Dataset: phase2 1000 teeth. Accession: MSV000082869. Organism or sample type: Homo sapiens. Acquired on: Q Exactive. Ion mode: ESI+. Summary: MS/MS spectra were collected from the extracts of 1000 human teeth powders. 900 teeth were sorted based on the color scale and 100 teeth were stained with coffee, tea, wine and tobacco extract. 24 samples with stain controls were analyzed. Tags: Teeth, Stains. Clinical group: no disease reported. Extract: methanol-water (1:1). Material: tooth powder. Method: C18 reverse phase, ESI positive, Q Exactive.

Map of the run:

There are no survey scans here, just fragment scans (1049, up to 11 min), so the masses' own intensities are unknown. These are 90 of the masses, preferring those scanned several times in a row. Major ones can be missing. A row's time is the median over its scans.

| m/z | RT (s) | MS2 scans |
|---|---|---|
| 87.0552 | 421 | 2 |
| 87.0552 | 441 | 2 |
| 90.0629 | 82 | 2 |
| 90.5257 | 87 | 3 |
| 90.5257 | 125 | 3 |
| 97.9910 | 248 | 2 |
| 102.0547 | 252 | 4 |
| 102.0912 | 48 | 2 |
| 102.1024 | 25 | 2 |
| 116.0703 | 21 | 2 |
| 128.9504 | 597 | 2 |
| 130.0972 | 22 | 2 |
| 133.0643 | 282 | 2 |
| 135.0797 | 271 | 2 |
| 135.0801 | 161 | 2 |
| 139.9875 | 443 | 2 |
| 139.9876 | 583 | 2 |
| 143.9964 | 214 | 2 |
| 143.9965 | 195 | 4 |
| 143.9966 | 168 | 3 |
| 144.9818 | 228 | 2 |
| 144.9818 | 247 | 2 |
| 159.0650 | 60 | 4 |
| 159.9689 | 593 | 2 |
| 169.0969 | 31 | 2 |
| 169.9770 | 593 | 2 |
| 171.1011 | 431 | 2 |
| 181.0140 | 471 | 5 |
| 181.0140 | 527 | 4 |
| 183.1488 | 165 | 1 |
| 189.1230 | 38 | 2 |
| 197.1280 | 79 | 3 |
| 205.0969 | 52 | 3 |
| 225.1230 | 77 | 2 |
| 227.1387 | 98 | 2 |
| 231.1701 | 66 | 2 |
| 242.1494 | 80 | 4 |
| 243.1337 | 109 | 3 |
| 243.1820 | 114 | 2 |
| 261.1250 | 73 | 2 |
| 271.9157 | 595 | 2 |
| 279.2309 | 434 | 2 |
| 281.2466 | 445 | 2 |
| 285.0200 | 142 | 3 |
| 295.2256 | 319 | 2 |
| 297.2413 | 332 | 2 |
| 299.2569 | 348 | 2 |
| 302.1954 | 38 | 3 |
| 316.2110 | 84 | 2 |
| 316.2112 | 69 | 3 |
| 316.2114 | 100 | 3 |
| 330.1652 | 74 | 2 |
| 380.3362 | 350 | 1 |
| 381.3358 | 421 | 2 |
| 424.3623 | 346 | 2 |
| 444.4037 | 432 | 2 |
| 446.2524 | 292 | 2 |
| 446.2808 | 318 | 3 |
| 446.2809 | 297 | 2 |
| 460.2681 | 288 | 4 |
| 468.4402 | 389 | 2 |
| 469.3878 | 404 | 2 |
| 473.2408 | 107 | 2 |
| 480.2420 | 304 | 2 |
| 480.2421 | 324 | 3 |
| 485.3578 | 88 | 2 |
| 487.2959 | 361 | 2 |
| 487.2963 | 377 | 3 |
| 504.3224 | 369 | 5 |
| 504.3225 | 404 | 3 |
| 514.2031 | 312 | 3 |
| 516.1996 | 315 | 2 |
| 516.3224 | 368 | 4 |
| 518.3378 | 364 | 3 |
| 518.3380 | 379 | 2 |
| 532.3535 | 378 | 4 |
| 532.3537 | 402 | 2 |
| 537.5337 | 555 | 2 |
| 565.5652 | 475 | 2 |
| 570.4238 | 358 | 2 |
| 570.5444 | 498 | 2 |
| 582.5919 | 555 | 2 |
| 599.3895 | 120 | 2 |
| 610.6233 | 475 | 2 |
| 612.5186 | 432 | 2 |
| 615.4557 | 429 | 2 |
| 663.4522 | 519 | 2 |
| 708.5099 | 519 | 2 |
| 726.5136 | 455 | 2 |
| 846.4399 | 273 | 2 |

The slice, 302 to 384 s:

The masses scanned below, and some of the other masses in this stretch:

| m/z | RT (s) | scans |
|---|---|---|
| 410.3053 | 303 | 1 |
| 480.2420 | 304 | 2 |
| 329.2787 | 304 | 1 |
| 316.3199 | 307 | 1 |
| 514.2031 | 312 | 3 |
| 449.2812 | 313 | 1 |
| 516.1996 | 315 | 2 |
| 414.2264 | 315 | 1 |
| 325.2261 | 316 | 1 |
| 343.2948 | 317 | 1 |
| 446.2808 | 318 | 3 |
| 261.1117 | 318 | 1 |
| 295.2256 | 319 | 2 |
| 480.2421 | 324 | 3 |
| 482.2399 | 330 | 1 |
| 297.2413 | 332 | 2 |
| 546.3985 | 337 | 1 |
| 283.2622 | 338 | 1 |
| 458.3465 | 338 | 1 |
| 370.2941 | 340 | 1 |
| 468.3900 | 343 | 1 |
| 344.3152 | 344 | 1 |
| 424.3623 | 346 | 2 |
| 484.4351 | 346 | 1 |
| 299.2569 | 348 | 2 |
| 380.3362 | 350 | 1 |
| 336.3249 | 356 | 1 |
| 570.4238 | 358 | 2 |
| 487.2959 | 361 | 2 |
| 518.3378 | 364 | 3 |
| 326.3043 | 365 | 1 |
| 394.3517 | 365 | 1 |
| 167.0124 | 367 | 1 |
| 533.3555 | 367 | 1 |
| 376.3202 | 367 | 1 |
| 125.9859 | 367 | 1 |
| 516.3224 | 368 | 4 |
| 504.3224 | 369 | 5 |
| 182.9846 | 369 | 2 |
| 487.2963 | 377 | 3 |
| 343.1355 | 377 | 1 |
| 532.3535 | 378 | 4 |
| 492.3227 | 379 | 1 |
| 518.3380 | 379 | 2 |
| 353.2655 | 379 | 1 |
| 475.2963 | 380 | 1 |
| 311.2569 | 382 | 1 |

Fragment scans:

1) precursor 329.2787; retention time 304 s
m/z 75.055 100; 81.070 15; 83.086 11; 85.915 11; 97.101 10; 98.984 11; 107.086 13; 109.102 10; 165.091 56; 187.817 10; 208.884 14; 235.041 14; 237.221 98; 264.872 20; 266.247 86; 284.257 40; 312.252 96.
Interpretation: Ion C18H37N2O3+, likely [M+H]+ of C18H36N2O3; structure open.

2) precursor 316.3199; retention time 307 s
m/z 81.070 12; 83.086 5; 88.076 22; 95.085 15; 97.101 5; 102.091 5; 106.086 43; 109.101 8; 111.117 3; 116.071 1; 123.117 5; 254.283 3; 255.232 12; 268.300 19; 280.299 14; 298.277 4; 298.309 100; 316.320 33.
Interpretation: The ion is C19H42NO2+.

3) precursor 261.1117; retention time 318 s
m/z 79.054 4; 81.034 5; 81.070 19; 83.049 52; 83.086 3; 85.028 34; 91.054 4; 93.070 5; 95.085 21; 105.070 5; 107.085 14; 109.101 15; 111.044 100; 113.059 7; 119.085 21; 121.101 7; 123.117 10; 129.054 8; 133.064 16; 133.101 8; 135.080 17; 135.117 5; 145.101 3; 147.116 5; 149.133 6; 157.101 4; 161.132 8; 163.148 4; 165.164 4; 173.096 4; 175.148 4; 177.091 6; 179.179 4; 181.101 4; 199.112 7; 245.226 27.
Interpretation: Peaks explained: 111.044 C6H7O2+, 85.028 C4H5O2+, 83.049 C5H7O+. The ion is C15H17O4+.

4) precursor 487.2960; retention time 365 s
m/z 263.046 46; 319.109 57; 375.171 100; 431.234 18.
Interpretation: Neutral losses: C4H8 to 431.234. Assigned product ions: 375.171 C21H28O4P+, 319.109 C17H20O4P+, 263.046 C13H12O4P+. Tentatively CC(C)(C)c1cc2c(c(C(C)(C)C)c1)OP(=O)(O)Oc1c(cc(C(C)(C)C)cc1C(C)(C)C)C2 (C29H43O4P, [M+H]+).
Possible structures for C29H43O4P [M+H]+ (probability): CC(C)(C)c1cc2c(c(C(C)(C)C)c1)OP(=O)(O)Oc1c(cc(C(C)(C)C)cc1C(C)(C)C)C2 54%; CC(C)(C)c1ccc2c(C(C)(C)C)c1Cc1c(C(C)(C)C)ccc(c1C(C)(C)C)OP(=O)(O)O2 4%; COP1(=O)Oc2c(cc(C(C)(C)C)cc2C(C)(C)C)-c2cc(C(C)(C)C)cc(C(C)(C)C)c2O1 4%; CC(C)(C)c1cc2c(c(C(C)(C)C)c1)Cc1c(cc(C(C)(C)C)cc1C(C)(C)C)OP(=O)(O)O2 4%; something else 34%

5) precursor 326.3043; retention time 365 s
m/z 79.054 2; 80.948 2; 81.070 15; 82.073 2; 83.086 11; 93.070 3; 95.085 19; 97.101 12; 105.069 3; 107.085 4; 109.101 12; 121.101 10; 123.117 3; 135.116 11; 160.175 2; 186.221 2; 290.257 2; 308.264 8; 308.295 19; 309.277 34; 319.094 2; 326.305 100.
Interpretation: Neutral losses: NH3 to 309.277, H2O to 308.295. Assigned ions: 309.277 C20H37O2+, 95.085 C7H11+. Tentatively the lipid NAE 18:1 (C20H39NO2, [M+H]+).

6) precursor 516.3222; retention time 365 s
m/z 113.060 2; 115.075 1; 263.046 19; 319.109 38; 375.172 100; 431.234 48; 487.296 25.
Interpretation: Tentative composition C32H42N3O3+. A better scan would help confirm this.

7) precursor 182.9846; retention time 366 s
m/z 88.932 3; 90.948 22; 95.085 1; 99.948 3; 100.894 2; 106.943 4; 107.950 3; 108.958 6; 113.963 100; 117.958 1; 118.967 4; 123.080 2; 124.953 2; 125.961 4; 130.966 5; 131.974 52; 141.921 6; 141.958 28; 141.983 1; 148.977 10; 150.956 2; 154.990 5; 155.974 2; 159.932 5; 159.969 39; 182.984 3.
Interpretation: Reads as iron adduct ion (FeC5H7N2O2+).

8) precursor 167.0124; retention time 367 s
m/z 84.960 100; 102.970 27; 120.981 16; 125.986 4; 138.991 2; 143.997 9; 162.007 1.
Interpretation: Reads as inorganic or metal-containing ion.

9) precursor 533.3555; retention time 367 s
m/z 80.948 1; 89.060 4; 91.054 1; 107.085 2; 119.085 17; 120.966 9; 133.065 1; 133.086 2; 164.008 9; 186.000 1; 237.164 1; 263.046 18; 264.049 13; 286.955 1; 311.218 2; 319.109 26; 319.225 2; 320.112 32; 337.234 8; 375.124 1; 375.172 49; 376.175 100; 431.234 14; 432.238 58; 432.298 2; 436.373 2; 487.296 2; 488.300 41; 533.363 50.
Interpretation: Neutral losses: C2H7N to 488.300. By mass alone: 119.085 C9H11+. No formula scored well. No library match.

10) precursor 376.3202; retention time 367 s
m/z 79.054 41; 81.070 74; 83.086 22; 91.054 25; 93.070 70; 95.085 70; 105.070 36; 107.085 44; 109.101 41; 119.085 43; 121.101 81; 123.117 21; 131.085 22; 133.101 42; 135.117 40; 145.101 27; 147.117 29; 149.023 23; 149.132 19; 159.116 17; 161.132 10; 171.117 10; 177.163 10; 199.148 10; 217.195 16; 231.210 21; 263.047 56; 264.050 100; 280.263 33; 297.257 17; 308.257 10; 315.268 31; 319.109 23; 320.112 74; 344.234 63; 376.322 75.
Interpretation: The ion is C24H42NO2+.

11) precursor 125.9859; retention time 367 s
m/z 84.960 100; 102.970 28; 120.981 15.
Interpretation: Reads as calcium adduct ion (CaC3H4NO2+).

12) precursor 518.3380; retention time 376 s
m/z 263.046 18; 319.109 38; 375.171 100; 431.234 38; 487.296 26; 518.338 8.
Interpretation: Neutral losses: CH5N to 487.296. Candidate ion formulas, none certain: C30H49NO4P+ 0.37. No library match.

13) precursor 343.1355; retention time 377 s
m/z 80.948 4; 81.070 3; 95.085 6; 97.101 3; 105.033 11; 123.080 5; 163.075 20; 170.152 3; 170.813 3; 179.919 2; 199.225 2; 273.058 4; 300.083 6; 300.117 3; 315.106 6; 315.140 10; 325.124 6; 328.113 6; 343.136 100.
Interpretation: Neutral losses: CO to 315.140. Tentative composition C14H24NaO8+.

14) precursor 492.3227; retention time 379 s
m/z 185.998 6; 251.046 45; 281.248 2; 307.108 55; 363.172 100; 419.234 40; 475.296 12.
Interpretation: Neutral losses: NH3 to 475.296. Tentatively bis(2,4-ditert-butylphenyl) hydrogen phosphate, CC(C)(C)c1ccc(OP(=O)(O)Oc2ccc(C(C)(C)C)cc2C(C)(C)C)c(C(C)(C)C)c1 (C28H43O4P, [M+NH4]+). Class: Organic phosphoric acids and derivatives.
Possible structures for C28H43O4P [M+NH4]+ (probability): bis(2,4-ditert-butylphenyl) hydrogen phosphate, CC(C)(C)c1ccc(OP(=O)(O)Oc2ccc(C(C)(C)C)cc2C(C)(C)C)c(C(C)(C)C)c1 64%; bis(2,6-ditert-butylphenyl) hydrogen phosphate, CC(C)(C)c1cccc(C(C)(C)C)c1OP(=O)(O)Oc1c(C(C)(C)C)cccc1C(C)(C)C 4%; bis(3,5-ditert-butylphenyl) hydrogen phosphate, CC(C)(C)c1cc(OP(=O)(O)Oc2cc(C(C)(C)C)cc(C(C)(C)C)c2)cc(C(C)(C)C)c1 3%; something else 29%

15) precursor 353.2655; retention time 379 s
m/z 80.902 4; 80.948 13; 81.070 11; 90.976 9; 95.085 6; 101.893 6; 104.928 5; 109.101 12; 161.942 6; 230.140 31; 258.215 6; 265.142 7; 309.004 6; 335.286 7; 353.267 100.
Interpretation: The ion is C19H38NaO4+. A better scan would help confirm this.

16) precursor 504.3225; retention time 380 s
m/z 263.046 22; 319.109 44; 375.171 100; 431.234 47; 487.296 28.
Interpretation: Neutral losses: NH3 to 487.296. Tentatively CC(C)(C)c1cc2c(c(C(C)(C)C)c1)OP(=O)(O)Oc1c(cc(C(C)(C)C)cc1C(C)(C)C)C2 (C29H43O4P, [M+NH4]+).
Possible structures for C29H43O4P [M+NH4]+ (probability): CC(C)(C)c1cc2c(c(C(C)(C)C)c1)OP(=O)(O)Oc1c(cc(C(C)(C)C)cc1C(C)(C)C)C2 63%; something else 37%

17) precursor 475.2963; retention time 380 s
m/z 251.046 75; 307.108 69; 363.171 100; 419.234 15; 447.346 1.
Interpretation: Comes out with scan 14, and together they fit one molecule, C28H43O4P, as [M+NH4]+ there and [M+H]+ here. Neutral losses: C4H8 to 419.234. Assigned ions: 363.171 C20H28O4P+, 307.108 C16H20O4P+, 251.046 C12H12O4P+. Tentatively bis(2,4-ditert-butylphenyl) hydrogen phosphate, CC(C)(C)c1ccc(OP(=O)(O)Oc2ccc(C(C)(C)C)cc2C(C)(C)C)c(C(C)(C)C)c1 (C28H43O4P, [M+H]+). Class: Organic phosphoric acids and derivatives.
Possible structures for C28H43O4P [M+H]+ (probability): bis(2,4-ditert-butylphenyl) hydrogen phosphate, CC(C)(C)c1ccc(OP(=O)(O)Oc2ccc(C(C)(C)C)cc2C(C)(C)C)c(C(C)(C)C)c1 51%; something else 49%

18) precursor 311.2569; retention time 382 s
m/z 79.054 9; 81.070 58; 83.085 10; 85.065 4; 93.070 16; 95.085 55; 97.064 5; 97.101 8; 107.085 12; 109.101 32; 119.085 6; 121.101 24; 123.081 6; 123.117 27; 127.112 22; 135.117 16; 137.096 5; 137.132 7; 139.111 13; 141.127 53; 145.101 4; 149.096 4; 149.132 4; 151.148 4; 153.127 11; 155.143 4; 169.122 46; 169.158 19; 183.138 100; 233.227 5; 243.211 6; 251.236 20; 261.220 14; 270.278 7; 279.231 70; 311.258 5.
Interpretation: Neutral losses: CH4O to 279.231, C2H4O2 to 251.236. Likely the lipid FA 18:2;O methyl ester (C19H34O3, [M+H]+).

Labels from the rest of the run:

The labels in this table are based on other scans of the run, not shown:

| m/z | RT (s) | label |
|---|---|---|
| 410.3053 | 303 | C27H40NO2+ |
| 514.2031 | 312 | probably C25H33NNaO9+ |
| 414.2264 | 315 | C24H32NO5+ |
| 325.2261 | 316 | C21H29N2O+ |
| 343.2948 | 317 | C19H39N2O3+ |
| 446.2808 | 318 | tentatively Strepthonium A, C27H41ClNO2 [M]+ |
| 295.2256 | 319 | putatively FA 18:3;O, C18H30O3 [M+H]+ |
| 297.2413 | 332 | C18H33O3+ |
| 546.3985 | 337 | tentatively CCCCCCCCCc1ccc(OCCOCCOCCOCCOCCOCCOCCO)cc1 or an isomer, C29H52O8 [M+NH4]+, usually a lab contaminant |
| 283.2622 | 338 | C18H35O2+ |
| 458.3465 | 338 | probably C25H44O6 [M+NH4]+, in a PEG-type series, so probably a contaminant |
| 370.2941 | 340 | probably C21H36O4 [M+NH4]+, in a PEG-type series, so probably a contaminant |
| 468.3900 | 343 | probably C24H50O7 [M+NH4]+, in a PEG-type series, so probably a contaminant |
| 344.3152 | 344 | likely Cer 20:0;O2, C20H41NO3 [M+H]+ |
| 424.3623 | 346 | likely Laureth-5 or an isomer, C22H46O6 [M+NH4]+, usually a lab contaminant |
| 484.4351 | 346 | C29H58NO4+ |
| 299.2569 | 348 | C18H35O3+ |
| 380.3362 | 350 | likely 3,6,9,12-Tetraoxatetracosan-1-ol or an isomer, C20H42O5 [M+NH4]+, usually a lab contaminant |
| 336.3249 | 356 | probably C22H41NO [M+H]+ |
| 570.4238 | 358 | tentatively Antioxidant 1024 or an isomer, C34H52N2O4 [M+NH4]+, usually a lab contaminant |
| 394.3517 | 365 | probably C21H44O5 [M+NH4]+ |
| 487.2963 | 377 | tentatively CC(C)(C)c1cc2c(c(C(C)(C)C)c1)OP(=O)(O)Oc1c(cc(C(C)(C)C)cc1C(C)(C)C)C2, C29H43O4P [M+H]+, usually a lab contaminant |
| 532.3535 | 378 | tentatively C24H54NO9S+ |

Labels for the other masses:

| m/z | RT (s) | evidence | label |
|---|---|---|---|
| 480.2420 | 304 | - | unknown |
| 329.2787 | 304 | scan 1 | probably C18H36N2O3 [M+H]+ |
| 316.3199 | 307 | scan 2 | C19H42NO2+ |
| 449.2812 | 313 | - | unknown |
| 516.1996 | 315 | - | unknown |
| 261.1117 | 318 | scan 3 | C15H17O4+ |
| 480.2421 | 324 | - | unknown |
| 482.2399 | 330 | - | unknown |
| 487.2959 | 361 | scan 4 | tentatively CC(C)(C)c1cc2c(c(C(C)(C)C)c1)OP(=O)(O)Oc1c(cc(C(C)(C)C)cc1C(C)(C)C)C2, C29H43O4P [M+H]+, usually a lab contaminant |
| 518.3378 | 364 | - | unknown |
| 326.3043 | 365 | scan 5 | tentatively NAE 18:1, C20H39NO2 [M+H]+ |
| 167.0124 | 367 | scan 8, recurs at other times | probably an inorganic or metal-containing ion (perhaps background, or a peak's tail) |
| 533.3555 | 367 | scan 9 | unknown |
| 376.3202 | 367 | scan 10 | C24H42NO2+ |
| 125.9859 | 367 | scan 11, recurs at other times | probably a calcium adduct ion (perhaps background, or a peak's tail) |
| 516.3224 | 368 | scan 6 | tentatively C32H42N3O3+ |
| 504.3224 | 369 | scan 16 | tentatively CC(C)(C)c1cc2c(c(C(C)(C)C)c1)OP(=O)(O)Oc1c(cc(C(C)(C)C)cc1C(C)(C)C)C2, C29H43O4P [M+NH4]+, usually a lab contaminant |
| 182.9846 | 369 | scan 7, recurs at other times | probably an iron adduct ion (perhaps background, or a peak's tail) |
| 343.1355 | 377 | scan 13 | tentatively C14H24NaO8+ |
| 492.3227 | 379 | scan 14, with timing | probably [M+NH4]+ of the molecule that gives 475.2963 (C28H43O4P), usually a lab contaminant |
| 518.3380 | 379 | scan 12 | unknown |
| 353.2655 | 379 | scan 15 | probably C19H38NaO4+ |
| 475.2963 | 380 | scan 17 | tentatively bis(2,4-ditert-butylphenyl) hydrogen phosphate, C28H43O4P [M+H]+, usually a lab contaminant |
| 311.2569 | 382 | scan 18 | likely FA 18:2;O methyl ester, C19H34O3 [M+H]+ |

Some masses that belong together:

- At 380 s, 2 masses probably come from one molecule, tentatively bis(2,4-ditert-butylphenyl) hydrogen phosphate (C28H43O4P), usually a lab contaminant: 475.2963 [M+H]+ and 492.3227 [M+NH4]+.